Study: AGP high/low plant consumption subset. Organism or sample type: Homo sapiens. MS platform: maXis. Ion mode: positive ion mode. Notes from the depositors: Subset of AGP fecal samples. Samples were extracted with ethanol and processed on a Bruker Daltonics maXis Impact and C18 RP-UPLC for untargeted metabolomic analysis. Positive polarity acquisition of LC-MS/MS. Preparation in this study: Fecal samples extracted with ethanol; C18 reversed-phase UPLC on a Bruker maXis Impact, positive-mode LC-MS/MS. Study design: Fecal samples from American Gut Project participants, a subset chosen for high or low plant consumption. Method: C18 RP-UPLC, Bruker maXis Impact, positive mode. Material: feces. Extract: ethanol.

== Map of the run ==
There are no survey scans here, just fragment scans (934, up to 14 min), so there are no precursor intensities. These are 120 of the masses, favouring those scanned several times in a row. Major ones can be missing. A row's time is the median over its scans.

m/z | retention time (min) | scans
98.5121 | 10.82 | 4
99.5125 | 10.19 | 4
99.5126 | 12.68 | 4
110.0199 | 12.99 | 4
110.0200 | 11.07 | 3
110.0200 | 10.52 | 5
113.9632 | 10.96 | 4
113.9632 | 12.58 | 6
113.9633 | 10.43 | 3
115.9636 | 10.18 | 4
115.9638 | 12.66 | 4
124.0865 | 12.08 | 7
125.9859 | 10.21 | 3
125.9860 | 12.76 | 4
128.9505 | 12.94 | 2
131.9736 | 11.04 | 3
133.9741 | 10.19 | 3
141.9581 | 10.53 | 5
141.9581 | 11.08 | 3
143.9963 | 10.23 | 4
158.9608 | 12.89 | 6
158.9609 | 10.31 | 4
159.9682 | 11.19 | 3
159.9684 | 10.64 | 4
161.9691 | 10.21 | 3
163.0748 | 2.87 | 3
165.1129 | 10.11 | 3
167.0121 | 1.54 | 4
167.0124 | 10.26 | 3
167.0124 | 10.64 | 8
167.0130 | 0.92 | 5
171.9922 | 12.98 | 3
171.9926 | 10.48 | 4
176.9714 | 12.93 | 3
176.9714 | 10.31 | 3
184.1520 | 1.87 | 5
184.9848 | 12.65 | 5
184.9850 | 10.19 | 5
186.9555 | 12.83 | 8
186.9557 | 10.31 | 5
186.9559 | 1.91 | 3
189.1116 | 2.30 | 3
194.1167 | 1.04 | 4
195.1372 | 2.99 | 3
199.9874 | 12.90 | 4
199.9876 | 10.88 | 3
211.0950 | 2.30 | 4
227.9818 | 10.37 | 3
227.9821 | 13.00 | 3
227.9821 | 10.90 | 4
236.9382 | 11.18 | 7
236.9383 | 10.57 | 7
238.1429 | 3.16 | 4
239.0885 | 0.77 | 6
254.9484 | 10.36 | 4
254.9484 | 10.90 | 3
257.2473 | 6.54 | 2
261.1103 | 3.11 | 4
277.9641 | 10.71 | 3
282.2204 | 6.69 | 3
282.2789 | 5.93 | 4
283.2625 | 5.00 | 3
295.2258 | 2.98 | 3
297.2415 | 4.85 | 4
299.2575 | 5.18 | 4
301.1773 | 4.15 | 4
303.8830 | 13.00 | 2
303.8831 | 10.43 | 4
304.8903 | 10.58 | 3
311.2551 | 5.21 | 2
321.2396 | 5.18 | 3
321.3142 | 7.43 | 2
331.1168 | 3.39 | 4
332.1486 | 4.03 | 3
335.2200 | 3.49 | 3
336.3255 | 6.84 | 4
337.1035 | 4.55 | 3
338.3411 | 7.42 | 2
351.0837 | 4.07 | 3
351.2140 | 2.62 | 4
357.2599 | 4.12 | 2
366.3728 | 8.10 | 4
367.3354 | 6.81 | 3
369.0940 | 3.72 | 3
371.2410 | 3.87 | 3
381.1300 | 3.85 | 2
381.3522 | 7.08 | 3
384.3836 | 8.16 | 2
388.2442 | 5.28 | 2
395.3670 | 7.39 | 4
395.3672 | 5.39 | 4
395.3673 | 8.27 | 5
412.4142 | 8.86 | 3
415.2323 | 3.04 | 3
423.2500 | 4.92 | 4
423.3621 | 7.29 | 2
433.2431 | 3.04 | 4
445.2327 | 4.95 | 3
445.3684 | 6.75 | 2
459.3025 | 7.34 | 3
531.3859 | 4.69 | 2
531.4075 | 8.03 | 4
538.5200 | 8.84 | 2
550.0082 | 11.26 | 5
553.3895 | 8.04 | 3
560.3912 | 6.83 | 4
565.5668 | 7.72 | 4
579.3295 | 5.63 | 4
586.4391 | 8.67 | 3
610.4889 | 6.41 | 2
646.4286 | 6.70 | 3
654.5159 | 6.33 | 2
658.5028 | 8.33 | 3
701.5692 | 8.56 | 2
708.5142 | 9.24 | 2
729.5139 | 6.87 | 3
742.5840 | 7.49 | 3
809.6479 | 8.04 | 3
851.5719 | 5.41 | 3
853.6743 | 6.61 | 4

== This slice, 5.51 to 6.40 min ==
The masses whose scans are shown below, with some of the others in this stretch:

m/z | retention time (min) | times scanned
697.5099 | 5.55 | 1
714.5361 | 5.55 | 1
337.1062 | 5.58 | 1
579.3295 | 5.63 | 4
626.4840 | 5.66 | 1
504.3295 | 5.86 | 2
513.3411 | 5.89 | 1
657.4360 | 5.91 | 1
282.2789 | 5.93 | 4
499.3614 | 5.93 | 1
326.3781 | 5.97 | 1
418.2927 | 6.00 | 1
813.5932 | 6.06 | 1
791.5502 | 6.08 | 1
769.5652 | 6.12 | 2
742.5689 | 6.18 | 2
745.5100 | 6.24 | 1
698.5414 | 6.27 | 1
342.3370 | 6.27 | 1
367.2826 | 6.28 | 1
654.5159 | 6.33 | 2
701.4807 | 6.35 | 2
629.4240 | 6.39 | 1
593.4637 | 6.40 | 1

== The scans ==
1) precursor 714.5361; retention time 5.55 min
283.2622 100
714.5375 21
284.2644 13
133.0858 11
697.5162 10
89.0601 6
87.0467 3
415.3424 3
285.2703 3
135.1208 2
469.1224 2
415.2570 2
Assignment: No confident formula. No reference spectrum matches.

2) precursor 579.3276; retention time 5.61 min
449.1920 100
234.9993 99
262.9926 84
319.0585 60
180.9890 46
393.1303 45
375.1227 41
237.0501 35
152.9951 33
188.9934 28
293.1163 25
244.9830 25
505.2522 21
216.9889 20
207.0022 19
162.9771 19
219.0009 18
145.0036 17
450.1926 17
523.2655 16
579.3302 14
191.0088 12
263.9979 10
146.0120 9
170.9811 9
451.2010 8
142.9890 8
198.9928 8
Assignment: Tentative composition C28H52O10P+.
Peak formulas, by exact mass: 142.9890 C5H4O3P+; 152.9951 C3H6O5P+; 180.9890 C4H6O6P+; 188.9934 C6H6O5P+; 216.9889 C7H6O6P+; 234.9993 C7H8O7P+; 244.9830 C8H6O7P+; 293.1163 C19H17O3+; 393.1303 C16H26O9P+; 449.1920 C20H34O9P+; 523.2655 C24H44O10P+ loss of C4H8; 579.3302 C28H52O10P+ (precursor)

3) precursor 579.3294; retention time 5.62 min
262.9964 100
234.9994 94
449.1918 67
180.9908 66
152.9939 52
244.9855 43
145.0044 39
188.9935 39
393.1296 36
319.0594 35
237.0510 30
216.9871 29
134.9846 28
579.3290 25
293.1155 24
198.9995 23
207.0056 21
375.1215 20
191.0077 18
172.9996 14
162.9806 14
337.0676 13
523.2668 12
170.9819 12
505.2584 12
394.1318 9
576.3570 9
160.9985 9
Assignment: Tentative composition C28H52O10P+.
Peak formulas, by exact mass: 134.9846 C3H4O4P+; 145.0044 C5H6O3P+; 152.9939 C3H6O5P+; 172.9996 C6H6O4P+; 188.9935 C6H6O5P+; 198.9995 C4H8O7P+; 207.0056 C6H8O6P+; 234.9994 C7H8O7P+; 237.0510 C8H14O6P+; 337.0676 C12H18O9P+; 393.1296 C16H26O9P+; 449.1918 C20H34O9P+; 523.2668 C24H44O10P+ loss of C4H8; 579.3290 C28H52O10P+ (precursor)

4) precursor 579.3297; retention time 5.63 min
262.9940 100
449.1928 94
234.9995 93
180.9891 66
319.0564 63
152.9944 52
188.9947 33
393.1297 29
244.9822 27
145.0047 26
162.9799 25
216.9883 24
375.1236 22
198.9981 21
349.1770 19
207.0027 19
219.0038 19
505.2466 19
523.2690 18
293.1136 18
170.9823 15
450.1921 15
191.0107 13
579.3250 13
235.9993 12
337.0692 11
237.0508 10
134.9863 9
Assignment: Tentative composition C28H52O10P+.
Peak formulas, by exact mass: 145.0047 C5H6O3P+; 152.9944 C3H6O5P+; 180.9891 C4H6O6P+; 188.9947 C6H6O5P+; 191.0107 C6H8O5P+; 216.9883 C7H6O6P+; 219.0038 C7H8O6P+; 234.9995 C7H8O7P+; 237.0508 C8H14O6P+; 262.9940 C8H8O8P+; 293.1136 C12H22O6P+; 337.0692 C12H18O9P+; 349.1770 C16H30O6P+; 393.1297 C16H26O9P+; 449.1928 C20H34O9P+; 579.3250 C28H52O10P+ (precursor)

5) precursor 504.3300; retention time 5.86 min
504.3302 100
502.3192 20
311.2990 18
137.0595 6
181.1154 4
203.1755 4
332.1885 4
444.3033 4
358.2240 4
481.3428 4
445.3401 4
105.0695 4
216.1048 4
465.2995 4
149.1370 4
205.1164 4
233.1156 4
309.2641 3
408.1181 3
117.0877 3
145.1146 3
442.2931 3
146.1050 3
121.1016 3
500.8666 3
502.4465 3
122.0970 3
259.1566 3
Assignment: No confident formula. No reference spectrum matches.

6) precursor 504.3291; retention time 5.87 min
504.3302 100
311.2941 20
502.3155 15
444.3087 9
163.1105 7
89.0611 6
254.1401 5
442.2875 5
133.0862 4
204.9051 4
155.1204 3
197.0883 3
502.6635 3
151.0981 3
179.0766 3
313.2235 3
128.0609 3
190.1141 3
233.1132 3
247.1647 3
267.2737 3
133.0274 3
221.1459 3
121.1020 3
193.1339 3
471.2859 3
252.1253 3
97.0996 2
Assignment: Losses from the precursor: C2H4O2 to 444.3087. No confident formula. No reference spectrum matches.

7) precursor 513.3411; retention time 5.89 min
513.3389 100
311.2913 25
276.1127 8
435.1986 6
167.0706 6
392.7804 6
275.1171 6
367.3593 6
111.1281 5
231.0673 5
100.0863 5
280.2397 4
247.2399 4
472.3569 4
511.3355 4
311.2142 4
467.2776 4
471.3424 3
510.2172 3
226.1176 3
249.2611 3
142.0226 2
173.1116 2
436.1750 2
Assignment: No confident formula. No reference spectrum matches.

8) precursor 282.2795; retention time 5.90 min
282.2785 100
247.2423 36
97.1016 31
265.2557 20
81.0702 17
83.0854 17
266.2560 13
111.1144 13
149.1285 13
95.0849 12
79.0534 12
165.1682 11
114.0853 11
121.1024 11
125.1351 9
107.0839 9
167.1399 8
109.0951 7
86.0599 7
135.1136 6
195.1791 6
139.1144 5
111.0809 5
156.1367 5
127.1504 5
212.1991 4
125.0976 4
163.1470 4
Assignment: Probably FA 18:1 amide, C18H35NO, as [M+H]+.

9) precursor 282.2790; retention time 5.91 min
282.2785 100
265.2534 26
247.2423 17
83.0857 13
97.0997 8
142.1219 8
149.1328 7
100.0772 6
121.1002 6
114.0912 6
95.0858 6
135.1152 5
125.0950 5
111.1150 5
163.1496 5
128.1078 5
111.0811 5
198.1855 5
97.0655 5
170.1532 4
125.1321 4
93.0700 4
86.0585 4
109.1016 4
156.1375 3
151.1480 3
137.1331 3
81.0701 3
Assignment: Likely formula C18H35NO ([M+H]+, ion C18H36NO+).
Peak formulas, by exact mass: 81.0701 C6H9+; 83.0857 C6H11+; 93.0700 C7H9+; 95.0858 C7H11+; 97.0655 C6H9O+; 109.1016 C8H13+; 111.0811 C7H11O+; 114.0912 C6H12NO+; 121.1002 C9H13+; 125.0950 C8H13O+; 125.1321 C9H17+; 137.1331 C10H17+; 142.1219 C8H16NO+; 149.1328 C11H17+; 151.1480 C11H19+; 156.1375 C9H18NO+; 170.1532 C10H20NO+; 198.1855 C12H24NO+ loss of C6H12; 247.2423 C18H31+ loss of H2O + NH3; 265.2534 C18H33O+ loss of NH3; 282.2785 C18H36NO+ (precursor)

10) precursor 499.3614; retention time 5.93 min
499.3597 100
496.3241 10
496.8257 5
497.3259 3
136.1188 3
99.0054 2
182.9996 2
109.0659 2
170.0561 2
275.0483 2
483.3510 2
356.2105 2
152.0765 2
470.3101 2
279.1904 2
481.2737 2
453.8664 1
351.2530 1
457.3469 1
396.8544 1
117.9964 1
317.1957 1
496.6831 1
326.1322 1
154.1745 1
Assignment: Tentative composition C26H52NaO7+. This ion alone may not settle the call.

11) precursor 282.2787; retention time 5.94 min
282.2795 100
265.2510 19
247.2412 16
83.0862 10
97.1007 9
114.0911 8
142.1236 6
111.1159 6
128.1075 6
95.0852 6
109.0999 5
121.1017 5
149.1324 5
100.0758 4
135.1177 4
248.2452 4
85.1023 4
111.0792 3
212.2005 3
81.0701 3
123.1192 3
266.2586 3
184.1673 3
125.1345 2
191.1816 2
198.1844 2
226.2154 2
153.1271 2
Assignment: Tentatively the lipid FA 18:1 amide (C18H35NO, [M+H]+).
Peak formulas, by exact mass: 81.0701 C6H9+; 83.0862 C6H11+; 95.0852 C7H11+; 97.1007 C7H13+; 100.0758 C5H10NO+; 111.0792 C7H11O+; 111.1159 C8H15+; 114.0911 C6H12NO+; 121.1017 C9H13+; 128.1075 C7H14NO+; 149.1324 C11H17+; 153.1271 C10H17O+; 198.1844 C12H24NO+ loss of C6H12; 212.2005 C13H26NO+ loss of C5H10; 226.2154 C14H28NO+ loss of C4H8; 247.2412 C18H31+ loss of H2O + NH3; 265.2510 C18H33O+ loss of NH3; 282.2795 C18H36NO+ (precursor)

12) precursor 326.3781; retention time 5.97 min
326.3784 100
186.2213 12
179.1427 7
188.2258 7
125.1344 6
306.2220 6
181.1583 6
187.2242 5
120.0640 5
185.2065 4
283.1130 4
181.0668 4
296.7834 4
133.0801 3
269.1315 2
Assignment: [M]+ of C22H48N; a weak lead is Didecyl-dimethylammonium, CCCCCCCCCC[N+](C)(C)CCCCCCCCCC or something close to it.

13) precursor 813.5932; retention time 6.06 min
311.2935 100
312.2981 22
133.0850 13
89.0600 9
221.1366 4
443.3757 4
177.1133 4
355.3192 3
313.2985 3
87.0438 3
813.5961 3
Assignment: [M+H]+ of C42H84O14; a weak lead is CCCCCCCCCCCCCCCCCC(=O)OCCOCCOCCOCCOCCOCCOCCOCCOCCOCCOCCOCCO or something close to it. Likely class: Fatty Acyls.
Peak formulas, by exact mass: 89.0600 C4H9O2+; 133.0850 C6H13O3+; 311.2935 C20H39O2+; 813.5961 C42H85O14+ (precursor)

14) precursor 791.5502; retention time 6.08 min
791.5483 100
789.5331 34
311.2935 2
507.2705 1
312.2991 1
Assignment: Tentative composition C40H80NaO13+. This ion alone may not settle the call.

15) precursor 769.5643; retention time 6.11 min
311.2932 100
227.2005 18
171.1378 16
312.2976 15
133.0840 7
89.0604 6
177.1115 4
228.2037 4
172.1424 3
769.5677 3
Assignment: Tentative composition C40H81O13+.
Peak formulas, by exact mass: 89.0604 C4H9O2+; 171.1378 C10H19O2+; 177.1115 C8H17O4+; 227.2005 C14H27O2+; 311.2932 C20H39O2+; 769.5677 C40H81O13+ (precursor)

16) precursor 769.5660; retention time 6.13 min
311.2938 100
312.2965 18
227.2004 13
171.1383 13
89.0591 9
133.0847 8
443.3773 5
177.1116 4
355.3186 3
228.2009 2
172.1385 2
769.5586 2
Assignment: Likely formula C40H80O13 ([M+H]+, ion C40H81O13+).
Peak formulas, by exact mass: 89.0591 C4H9O2+; 171.1383 C10H19O2+; 177.1116 C8H17O4+; 227.2004 C14H27O2+; 311.2938 C20H39O2+; 769.5586 C40H81O13+ (precursor)
Chance of each structure for C40H80O13 [M+H]+: CCCCCCCCCCCCCCCCCC(=O)OCCOCCOCCOCCOCCOCCOCCOCCOCCOCCOCCO (49%); not listed (51%)

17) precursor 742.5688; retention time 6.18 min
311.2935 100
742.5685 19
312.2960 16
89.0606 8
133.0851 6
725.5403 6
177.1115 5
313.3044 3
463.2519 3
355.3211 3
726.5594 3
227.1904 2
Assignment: [M+NH4]+ of C38H76O12; a weak lead is CCCCCCCCCCCCCCCCCC(=O)OCCOCCOCCOCCOCCOCCOCCOCCOCCOCCO or something close to it.
Peak formulas, by exact mass: 133.0851 C6H13O3+; 177.1115 C8H17O4+; 311.2935 C20H39O2+; 725.5403 C38H77O12+ loss of NH3; 742.5685 C38H80NO12+ (precursor)

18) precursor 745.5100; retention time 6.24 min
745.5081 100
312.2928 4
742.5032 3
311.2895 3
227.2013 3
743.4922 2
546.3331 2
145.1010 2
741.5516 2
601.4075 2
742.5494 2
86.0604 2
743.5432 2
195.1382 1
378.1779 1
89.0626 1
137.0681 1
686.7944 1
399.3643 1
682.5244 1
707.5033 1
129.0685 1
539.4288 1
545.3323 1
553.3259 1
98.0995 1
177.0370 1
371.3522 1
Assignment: No confident formula. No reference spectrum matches.

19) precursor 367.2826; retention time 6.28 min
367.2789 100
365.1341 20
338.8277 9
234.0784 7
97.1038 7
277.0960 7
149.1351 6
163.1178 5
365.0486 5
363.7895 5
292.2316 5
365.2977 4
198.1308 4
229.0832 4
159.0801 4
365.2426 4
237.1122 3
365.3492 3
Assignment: Tentative composition C20H40NaO4+. This ion alone may not settle the call.

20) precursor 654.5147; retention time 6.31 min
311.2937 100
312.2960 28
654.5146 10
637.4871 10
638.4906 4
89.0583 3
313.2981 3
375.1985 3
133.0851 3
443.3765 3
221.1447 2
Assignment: [M+NH4]+ of C34H68O10; probably CCCCCCCCCCCCCCCCCC(=O)OCCOCCOCCOCCOCCOCCOCCOCCO or a near isomer. Likely class: Fatty Acyls.
Peak formulas, by exact mass: 311.2937 C20H39O2+; 637.4871 C34H69O10+ loss of NH3; 654.5146 C34H72NO10+ (precursor)

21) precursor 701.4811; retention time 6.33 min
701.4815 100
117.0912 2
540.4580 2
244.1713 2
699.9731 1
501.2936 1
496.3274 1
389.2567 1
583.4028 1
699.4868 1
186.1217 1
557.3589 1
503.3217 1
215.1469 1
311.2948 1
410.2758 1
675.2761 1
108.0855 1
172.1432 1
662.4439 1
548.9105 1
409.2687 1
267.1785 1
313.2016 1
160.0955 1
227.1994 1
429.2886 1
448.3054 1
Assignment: Tentative composition C36H70NaO11+. This ion alone may not settle the call.

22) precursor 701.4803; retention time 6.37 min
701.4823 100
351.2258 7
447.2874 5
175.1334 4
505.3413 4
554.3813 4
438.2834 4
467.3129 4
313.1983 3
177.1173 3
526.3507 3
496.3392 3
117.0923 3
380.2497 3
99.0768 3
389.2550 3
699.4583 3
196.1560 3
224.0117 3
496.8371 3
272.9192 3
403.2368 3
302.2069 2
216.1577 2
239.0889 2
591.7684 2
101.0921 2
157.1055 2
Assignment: Tentative composition C36H70NaO11+. A better scan would help confirm this.

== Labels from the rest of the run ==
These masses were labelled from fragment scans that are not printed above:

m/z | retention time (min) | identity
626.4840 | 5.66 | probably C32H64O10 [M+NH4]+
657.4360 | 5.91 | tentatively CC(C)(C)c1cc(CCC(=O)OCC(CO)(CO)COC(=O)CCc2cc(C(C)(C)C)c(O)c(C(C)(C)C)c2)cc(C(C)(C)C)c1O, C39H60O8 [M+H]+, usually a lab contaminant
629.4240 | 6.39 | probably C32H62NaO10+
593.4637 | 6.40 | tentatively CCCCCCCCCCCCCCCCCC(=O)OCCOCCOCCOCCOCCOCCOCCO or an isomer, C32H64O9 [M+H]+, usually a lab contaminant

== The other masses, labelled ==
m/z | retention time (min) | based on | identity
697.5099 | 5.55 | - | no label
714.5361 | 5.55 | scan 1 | no label
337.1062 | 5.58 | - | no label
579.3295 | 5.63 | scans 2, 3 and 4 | tentatively C28H52O10P+
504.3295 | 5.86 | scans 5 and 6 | no label
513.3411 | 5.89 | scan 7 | no label
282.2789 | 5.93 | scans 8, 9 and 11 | likely FA 18:1 amide, C18H35NO [M+H]+, usually a lab contaminant
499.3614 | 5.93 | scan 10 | tentatively C26H52NaO7+
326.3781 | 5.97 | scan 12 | tentatively Didecyl-dimethylammonium or an isomer, C22H48N [M]+, usually a lab contaminant
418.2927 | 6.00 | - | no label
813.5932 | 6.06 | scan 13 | tentatively CCCCCCCCCCCCCCCCCC(=O)OCCOCCOCCOCCOCCOCCOCCOCCOCCOCCOCCOCCO or an isomer, C42H84O14 [M+H]+, usually a lab contaminant
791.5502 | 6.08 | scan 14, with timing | probably [M+Na]+ of the molecule that gives 769.5652 (C40H80O13)
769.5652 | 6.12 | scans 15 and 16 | probably C40H80O13 [M+H]+
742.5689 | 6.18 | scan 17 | tentatively CCCCCCCCCCCCCCCCCC(=O)OCCOCCOCCOCCOCCOCCOCCOCCOCCOCCO or an isomer, C38H76O12 [M+NH4]+, usually a lab contaminant
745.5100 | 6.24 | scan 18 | no label
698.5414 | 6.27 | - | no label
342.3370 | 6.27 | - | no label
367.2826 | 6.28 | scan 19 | tentatively C20H40NaO4+
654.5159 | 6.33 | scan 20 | likely CCCCCCCCCCCCCCCCCC(=O)OCCOCCOCCOCCOCCOCCOCCOCCO or an isomer, C34H68O10 [M+NH4]+, usually a lab contaminant
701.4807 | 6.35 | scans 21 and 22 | tentatively C36H70NaO11+

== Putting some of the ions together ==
- At 6.12 min, 2 masses probably come from one molecule, C40H80O13: 769.5652 [M+H]+ and 791.5502 [M+Na]+.